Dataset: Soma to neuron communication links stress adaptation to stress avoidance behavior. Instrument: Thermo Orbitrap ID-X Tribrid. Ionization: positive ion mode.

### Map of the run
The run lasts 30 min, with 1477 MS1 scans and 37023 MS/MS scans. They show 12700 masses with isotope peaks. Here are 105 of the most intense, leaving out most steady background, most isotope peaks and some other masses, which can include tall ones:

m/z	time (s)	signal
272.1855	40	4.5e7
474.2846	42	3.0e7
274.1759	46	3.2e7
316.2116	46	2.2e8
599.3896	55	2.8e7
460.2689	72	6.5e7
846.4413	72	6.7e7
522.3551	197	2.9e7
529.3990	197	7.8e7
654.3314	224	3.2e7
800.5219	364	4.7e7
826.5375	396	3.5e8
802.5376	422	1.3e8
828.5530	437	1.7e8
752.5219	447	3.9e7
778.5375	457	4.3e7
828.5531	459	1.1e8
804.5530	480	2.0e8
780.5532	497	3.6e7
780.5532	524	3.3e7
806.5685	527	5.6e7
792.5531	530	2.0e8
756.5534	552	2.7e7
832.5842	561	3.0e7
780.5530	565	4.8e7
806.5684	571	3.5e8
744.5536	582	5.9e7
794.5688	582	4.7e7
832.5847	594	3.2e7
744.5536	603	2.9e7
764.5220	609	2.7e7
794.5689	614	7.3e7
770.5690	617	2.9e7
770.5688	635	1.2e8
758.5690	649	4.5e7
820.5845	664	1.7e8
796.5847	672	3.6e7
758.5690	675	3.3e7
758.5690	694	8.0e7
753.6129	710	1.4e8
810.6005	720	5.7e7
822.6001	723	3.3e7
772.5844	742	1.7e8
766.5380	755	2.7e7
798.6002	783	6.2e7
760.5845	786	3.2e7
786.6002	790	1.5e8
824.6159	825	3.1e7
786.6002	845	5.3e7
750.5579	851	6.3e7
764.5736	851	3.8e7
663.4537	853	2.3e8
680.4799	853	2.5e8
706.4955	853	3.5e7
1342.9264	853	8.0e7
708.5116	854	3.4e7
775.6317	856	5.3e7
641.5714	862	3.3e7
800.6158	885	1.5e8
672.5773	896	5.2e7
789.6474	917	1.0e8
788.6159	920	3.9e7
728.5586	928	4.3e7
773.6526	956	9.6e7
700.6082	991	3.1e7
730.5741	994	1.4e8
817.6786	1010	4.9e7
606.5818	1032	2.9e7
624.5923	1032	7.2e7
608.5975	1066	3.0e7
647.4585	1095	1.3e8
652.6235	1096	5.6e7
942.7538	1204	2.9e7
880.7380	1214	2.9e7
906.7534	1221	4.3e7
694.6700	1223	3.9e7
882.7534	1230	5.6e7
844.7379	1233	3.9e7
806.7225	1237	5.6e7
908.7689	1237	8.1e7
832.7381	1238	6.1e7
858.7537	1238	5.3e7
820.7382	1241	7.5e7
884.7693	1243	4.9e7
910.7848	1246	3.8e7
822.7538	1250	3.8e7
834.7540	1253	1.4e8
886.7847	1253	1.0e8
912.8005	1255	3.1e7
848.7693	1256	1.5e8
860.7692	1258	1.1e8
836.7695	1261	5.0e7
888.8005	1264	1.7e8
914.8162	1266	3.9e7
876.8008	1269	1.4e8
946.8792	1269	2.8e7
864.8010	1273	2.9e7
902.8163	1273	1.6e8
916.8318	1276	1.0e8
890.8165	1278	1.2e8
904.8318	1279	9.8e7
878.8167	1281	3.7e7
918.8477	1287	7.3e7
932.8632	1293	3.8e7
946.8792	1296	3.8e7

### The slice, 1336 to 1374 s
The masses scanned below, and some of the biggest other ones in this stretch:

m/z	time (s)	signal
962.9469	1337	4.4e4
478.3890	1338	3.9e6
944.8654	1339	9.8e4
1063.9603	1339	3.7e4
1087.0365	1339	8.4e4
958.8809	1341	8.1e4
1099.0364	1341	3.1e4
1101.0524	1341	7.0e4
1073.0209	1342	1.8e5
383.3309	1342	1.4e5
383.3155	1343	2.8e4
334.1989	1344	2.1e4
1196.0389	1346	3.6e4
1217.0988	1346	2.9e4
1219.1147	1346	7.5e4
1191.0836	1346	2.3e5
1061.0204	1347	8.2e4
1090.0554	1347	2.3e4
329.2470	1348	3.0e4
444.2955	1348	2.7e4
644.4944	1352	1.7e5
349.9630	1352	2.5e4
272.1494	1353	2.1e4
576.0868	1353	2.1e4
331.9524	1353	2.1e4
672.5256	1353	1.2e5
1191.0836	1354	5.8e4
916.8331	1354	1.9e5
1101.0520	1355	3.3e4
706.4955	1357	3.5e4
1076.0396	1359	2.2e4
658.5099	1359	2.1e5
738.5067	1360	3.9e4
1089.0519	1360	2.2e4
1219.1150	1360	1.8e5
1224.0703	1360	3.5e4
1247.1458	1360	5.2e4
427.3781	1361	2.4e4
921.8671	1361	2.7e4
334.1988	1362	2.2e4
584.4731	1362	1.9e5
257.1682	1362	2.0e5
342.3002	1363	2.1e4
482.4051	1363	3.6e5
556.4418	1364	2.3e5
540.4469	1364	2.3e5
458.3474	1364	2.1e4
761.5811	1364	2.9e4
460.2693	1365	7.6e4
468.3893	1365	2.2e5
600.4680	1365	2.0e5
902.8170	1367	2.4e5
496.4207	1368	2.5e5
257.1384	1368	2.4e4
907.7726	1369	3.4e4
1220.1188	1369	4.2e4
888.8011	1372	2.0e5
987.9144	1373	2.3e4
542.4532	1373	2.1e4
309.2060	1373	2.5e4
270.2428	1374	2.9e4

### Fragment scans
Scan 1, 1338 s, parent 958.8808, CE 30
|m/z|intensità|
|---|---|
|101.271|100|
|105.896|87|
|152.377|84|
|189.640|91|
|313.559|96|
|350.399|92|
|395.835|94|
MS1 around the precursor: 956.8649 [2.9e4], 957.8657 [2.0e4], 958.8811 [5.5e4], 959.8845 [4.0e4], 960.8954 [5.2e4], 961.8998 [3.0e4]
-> Tentative composition C61H116NO6+. A better scan would help confirm this. Some main peaks are unassigned, so the spectrum may be mixed.

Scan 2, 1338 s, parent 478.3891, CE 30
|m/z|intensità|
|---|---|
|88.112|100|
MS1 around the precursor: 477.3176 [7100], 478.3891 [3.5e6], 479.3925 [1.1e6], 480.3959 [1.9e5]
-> Ion formula C29H52NO4+; adduct and structure open. A better scan would help confirm this. Confidence 0.91.
Fragment ions: 88.112 C5H14N+

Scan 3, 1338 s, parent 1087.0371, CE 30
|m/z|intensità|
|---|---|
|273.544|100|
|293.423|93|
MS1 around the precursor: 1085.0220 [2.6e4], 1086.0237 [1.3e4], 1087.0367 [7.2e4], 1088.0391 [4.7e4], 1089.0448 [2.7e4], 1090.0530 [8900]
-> Tentative composition C70H136NO6+. A better scan would help confirm this. Some main peaks are unassigned, so the spectrum may be mixed.

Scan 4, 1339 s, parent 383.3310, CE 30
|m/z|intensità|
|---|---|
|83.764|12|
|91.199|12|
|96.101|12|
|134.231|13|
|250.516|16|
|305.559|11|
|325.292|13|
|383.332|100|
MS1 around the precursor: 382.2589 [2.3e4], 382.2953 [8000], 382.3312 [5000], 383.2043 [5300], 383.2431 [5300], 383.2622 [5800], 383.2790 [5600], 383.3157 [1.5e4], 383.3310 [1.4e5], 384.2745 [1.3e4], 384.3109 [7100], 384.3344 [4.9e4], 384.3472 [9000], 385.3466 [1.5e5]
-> Tentative composition C27H43O+. A better scan would help confirm this.

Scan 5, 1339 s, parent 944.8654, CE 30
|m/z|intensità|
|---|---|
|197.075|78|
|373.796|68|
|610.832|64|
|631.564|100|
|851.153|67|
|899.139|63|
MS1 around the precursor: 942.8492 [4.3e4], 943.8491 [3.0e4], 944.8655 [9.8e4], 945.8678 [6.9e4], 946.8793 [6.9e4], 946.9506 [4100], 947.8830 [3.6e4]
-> Lipid: TG 57:3 (C60H110O6, [M+NH4]+).
Fragment ions: 631.564 C41H75O4+

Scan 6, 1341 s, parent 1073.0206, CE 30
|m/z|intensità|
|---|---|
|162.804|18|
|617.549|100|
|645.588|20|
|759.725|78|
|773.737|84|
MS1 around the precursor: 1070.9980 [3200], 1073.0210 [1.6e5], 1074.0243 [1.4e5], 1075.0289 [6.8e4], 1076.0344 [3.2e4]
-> Ion formula C69H134NO6+; adduct and structure open. Confidence 1.00. Class: Glycerolipids.
Fragment ions: 617.549 C40H73O4+; 773.737 C51H97O4+

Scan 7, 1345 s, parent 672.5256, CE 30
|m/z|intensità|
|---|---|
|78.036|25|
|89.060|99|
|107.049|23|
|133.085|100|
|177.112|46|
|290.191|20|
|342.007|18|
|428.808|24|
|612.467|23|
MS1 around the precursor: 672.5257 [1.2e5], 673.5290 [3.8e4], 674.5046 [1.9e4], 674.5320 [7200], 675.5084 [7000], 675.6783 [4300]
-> Ion formula C34H74NO11+; adduct and structure open. Confidence 0.99. Class: Organooxygen compounds.
Fragment ions: 89.060 C4H9O2+; 107.049 C7H7O+; 133.085 C6H13O3+; 177.112 C8H17O4+; 612.467 C31H66NO10+ loss of C3H8O

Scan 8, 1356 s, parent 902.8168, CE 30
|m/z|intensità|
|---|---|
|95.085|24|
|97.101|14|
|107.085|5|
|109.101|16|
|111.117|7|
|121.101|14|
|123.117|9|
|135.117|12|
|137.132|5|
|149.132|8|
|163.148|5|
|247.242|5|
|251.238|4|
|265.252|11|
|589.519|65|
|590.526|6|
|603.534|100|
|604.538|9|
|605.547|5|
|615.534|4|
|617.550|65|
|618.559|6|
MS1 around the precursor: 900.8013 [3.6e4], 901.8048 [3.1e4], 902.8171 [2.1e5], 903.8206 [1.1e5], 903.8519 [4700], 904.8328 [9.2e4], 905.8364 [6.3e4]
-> Lipid: TG 54:3 (C57H104O6, [M+NH4]+).
Fragment ions: 95.085 C7H11+; 97.101 C7H13+; 107.085 C8H11+; 109.101 C8H13+; 111.117 C8H15+; 121.101 C9H13+; 123.117 C9H15+; 135.117 C10H15+; 137.132 C10H17+; 149.132 C11H17+; 163.148 C12H19+; 247.242 C18H31+; 265.252 C18H33O+; 589.519 C38H69O4+; 603.534 C39H71O4+; 615.534 C40H71O4+; 617.550 C40H73O4+

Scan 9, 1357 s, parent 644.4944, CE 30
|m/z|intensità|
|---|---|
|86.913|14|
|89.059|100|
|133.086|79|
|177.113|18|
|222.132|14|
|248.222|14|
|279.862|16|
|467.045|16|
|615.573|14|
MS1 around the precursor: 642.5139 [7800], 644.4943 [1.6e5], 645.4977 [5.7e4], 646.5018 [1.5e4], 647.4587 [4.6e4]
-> Tentatively CCCCCCCCCCCCOCCOCCOCCOCCOCCOCCOCCOCCOCCOCCO or a related isomer (C32H66O11, [M+NH4]+). Confidence 0.56. Class: Organooxygen compounds.
Fragment ions: 89.059 C4H9O2+; 133.086 C6H13O3+; 177.113 C8H17O4+; 248.222 C13H30NO3+

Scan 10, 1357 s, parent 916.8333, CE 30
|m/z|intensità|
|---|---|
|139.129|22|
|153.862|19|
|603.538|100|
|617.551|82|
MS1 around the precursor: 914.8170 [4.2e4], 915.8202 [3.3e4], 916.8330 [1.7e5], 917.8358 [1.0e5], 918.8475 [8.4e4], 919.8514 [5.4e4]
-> Ion formula C58H110NO6+; adduct and structure open.

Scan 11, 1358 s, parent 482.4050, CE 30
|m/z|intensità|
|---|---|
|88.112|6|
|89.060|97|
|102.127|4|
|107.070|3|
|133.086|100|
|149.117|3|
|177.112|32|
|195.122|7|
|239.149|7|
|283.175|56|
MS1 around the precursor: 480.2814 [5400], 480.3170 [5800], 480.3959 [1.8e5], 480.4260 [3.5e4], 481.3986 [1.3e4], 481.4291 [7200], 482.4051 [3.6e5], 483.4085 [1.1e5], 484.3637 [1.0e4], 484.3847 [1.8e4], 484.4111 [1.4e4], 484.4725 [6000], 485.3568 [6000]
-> C25H56NO7+; most likely C25H52O7 as [M+NH4]+. No structure assigned. Confidence 0.89. Class: Organooxygen compounds.
Fragment ions: 195.122 C8H19O5+; 239.149 C10H23O6+; 283.175 C12H27O7+ loss of C13H29N
Candidates for C25H52O7 [M+NH4]+, with the chance of each: 0.27 CCCCCCCCCCCCCOCCOCCOCCOCCOCCOCCO; 0.08 CCCCCCCCCCCC(C)OCCOCCOCCOCCOCCOCCO (in silico); 0.65 other

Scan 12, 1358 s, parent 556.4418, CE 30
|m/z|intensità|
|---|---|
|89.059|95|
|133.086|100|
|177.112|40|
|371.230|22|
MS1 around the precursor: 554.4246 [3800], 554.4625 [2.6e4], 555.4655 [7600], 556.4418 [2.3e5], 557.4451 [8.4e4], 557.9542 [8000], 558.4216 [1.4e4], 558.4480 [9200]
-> [M+NH4]+ of C28H58O9; probably Octaethylene glycol monododecyl ether, CCCCCCCCCCCCOCCOCCOCCOCCOCCOCCOCCOCCO or a near isomer. Confidence 0.75. Class: Organooxygen compounds.
Fragment ions: 89.059 C4H9O2+; 133.086 C6H13O3+; 177.112 C8H17O4+

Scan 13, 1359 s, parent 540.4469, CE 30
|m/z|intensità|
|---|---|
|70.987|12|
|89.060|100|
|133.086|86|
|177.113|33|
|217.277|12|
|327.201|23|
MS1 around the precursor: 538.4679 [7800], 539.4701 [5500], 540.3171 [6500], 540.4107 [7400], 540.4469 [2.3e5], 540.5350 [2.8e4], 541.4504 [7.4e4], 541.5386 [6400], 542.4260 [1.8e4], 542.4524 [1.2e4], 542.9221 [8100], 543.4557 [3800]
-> Tentatively CCCCCCCCCCCCCCOCCOCCOCCOCCOCCOCCOCCO or a related isomer (C28H58O8, [M+NH4]+). Confidence 0.60. Class: Organooxygen compounds.
Fragment ions: 327.201 C14H31O8+

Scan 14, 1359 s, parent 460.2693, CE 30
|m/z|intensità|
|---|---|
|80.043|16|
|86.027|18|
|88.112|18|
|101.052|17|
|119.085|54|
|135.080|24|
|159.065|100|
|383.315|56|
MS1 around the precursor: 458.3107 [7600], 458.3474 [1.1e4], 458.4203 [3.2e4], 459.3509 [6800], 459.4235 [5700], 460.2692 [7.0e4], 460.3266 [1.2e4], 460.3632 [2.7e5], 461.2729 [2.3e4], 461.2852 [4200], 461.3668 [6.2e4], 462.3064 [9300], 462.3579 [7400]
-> By mass alone: 159.065 C7H11O4+, 135.080 C9H11O+, 119.085 C9H11+, 88.112 C5H14N+. The spectrum may be mixed.

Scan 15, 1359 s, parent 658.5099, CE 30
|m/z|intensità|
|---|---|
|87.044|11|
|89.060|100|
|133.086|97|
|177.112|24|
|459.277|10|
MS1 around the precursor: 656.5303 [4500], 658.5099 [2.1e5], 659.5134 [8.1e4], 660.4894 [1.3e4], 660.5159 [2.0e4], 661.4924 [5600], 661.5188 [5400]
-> C33H72NO11+; most likely C33H68O11 as [M+NH4]+. No structure assigned. Confidence 0.78.
Fragment ions: 87.044 C4H7O2+; 89.060 C4H9O2+; 133.086 C6H13O3+; 177.112 C8H17O4+
Candidates for C33H68O11 [M+NH4]+, with the chance of each: 0.23 C13-Alcohol-10-ethoxylate, CCCCCCCCCCCCCOCCOCCOCCOCCOCCOCCOCCOCCOCCOCCO; 0.20 CCCCCCCCCCCC(C)OCCOCCOCCOCCOCCOCCOCCOCCOCCOCCO; 0.05 CC(C)CCCCCCCCCCOCCOCCOCCOCCOCCOCCOCCOCCOCCOCCO; 0.52 other

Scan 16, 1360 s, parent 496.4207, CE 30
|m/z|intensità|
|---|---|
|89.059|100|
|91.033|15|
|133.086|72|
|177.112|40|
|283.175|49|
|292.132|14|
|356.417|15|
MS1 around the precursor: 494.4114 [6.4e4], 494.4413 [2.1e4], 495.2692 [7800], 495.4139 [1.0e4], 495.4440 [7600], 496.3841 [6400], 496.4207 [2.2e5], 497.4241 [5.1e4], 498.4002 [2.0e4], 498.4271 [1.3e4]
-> C26H58NO7+; most likely C26H54O7 as [M+NH4]+. No structure assigned. Confidence 0.90.
Fragment ions: 283.175 C12H27O7+

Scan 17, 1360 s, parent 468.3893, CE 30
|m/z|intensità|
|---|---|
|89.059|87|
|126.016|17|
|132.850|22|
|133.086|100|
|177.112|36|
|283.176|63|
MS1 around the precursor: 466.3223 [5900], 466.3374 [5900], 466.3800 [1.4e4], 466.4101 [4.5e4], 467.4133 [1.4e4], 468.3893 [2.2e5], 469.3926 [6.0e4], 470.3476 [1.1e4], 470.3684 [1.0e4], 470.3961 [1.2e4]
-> C24H54NO7+; most likely C24H50O7 as [M+NH4]+. No structure assigned. Confidence 0.88. Class: Organooxygen compounds.
Candidates for C24H50O7 [M+NH4]+, with the chance of each: 0.15 Hexaethylene glycol monododecyl ether, CCCCCCCCCCCCOCCOCCOCCOCCOCCOCCO; 0.05 CCCCCCCCCCC(C)OCCOCCOCCOCCOCCOCCO (in silico); 0.04 CCCCCCCC(CCCC)OCCOCCOCCOCCOCCOCCO; 0.76 other

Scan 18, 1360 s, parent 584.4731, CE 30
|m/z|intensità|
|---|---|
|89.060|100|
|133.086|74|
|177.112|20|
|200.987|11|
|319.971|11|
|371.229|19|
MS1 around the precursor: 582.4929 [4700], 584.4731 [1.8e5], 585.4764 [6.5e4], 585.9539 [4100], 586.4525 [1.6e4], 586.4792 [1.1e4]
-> Tentatively CCCCCCCCCCCCCCOCCOCCOCCOCCOCCOCCOCCOCCO or a related isomer (C30H62O9, [M+NH4]+). Confidence 0.60. Class: Organooxygen compounds.
Fragment ions: 89.060 C4H9O2+; 133.086 C6H13O3+; 177.112 C8H17O4+

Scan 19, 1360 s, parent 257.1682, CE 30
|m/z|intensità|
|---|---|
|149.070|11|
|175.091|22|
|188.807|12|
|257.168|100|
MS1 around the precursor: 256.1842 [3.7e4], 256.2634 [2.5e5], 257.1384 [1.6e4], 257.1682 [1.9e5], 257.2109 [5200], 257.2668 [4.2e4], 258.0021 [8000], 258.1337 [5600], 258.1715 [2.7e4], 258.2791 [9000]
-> Tentative composition C13H25N2OS+. A better scan would help confirm this.

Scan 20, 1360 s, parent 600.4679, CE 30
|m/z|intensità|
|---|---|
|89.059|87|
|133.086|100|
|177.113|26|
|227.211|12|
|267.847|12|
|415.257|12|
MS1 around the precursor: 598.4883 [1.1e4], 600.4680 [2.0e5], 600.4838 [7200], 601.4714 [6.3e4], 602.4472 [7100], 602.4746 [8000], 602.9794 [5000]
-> [M+NH4]+ of C30H62O10; probably Polidocanol, CCCCCCCCCCCCOCCOCCOCCOCCOCCOCCOCCOCCOCCO or a near isomer. Confidence 0.85. Class: Organooxygen compounds.
Fragment ions: 89.059 C4H9O2+; 133.086 C6H13O3+

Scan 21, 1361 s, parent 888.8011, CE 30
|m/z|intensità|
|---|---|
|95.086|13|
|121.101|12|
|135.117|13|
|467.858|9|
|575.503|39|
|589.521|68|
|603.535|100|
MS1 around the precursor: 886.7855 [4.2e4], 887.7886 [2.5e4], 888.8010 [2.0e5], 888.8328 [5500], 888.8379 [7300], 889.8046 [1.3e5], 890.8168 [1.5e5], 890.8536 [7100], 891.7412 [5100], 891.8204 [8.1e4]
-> Lipid: TG 53:3 (C56H102O6, [M+NH4]+).
Fragment ions: 95.086 C7H11+; 121.101 C9H13+; 135.117 C10H15+; 575.503 C37H67O4+; 603.535 C39H71O4+

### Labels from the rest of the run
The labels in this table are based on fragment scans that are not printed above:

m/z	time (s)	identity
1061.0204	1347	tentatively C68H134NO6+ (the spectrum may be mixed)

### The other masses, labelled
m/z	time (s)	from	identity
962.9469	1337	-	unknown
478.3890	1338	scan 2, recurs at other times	probably C29H52NO4+ (perhaps background, or a peak's tail)
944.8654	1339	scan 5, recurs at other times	TG 57:3, C60H110O6 [M+NH4]+ (perhaps background, or a peak's tail)
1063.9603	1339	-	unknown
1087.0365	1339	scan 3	tentatively C70H136NO6+ (the spectrum may be mixed)
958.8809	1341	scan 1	tentatively C61H116NO6+ (the spectrum may be mixed)
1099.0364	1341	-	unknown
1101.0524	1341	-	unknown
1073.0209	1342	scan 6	C69H134NO6+
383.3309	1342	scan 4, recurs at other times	tentatively C27H43O+ (perhaps background, or a peak's tail)
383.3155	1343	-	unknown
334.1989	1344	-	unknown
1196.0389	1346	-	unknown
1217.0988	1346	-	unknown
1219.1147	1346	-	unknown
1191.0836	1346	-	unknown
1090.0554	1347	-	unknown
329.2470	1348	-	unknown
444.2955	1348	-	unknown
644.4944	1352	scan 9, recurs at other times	tentatively CCCCCCCCCCCCOCCOCCOCCOCCOCCOCCOCCOCCOCCOCCO or an isomer, C32H66O11 [M+NH4]+, usually a lab contaminant (perhaps background, or a peak's tail)
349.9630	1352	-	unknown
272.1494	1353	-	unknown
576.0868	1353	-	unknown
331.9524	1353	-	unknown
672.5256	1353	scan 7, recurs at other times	C34H74NO11+ (perhaps background, or a peak's tail)
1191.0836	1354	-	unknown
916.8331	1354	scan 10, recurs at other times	probably C58H110NO6+ (perhaps background, or a peak's tail)
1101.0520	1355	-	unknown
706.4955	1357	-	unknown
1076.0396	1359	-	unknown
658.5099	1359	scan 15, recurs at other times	probably C33H68O11 [M+NH4]+ (perhaps background, or a peak's tail)
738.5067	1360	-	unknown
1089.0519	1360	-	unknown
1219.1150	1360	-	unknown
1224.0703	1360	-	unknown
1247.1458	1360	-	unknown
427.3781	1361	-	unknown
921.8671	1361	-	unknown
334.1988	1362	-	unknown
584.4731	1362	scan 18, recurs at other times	tentatively CCCCCCCCCCCCCCOCCOCCOCCOCCOCCOCCOCCOCCO or an isomer, C30H62O9 [M+NH4]+, usually a lab contaminant (perhaps background, or a peak's tail)
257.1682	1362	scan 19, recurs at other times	tentatively C13H25N2OS+ (perhaps background, or a peak's tail)
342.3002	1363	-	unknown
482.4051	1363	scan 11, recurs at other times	probably C25H52O7 [M+NH4]+ (perhaps background, or a peak's tail)
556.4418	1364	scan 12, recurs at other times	likely Octaethylene glycol monododecyl ether or an isomer, C28H58O9 [M+NH4]+, usually a lab contaminant (perhaps background, or a peak's tail)
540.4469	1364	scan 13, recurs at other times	tentatively CCCCCCCCCCCCCCOCCOCCOCCOCCOCCOCCOCCO or an isomer, C28H58O8 [M+NH4]+, usually a lab contaminant (perhaps background, or a peak's tail)
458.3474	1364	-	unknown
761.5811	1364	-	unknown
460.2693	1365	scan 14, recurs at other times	unknown (perhaps background, or a peak's tail)
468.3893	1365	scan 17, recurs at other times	probably C24H50O7 [M+NH4]+ (perhaps background, or a peak's tail)
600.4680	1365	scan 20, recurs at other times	likely Polidocanol or an isomer, C30H62O10 [M+NH4]+, usually a lab contaminant (perhaps background, or a peak's tail)
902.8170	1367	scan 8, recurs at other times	TG 54:3, C57H104O6 [M+NH4]+ (perhaps background, or a peak's tail)
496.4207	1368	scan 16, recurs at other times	probably C26H54O7 [M+NH4]+ (perhaps background, or a peak's tail)
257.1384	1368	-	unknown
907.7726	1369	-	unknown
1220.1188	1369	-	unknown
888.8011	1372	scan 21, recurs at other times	TG 53:3, C56H102O6 [M+NH4]+ (perhaps background, or a peak's tail)
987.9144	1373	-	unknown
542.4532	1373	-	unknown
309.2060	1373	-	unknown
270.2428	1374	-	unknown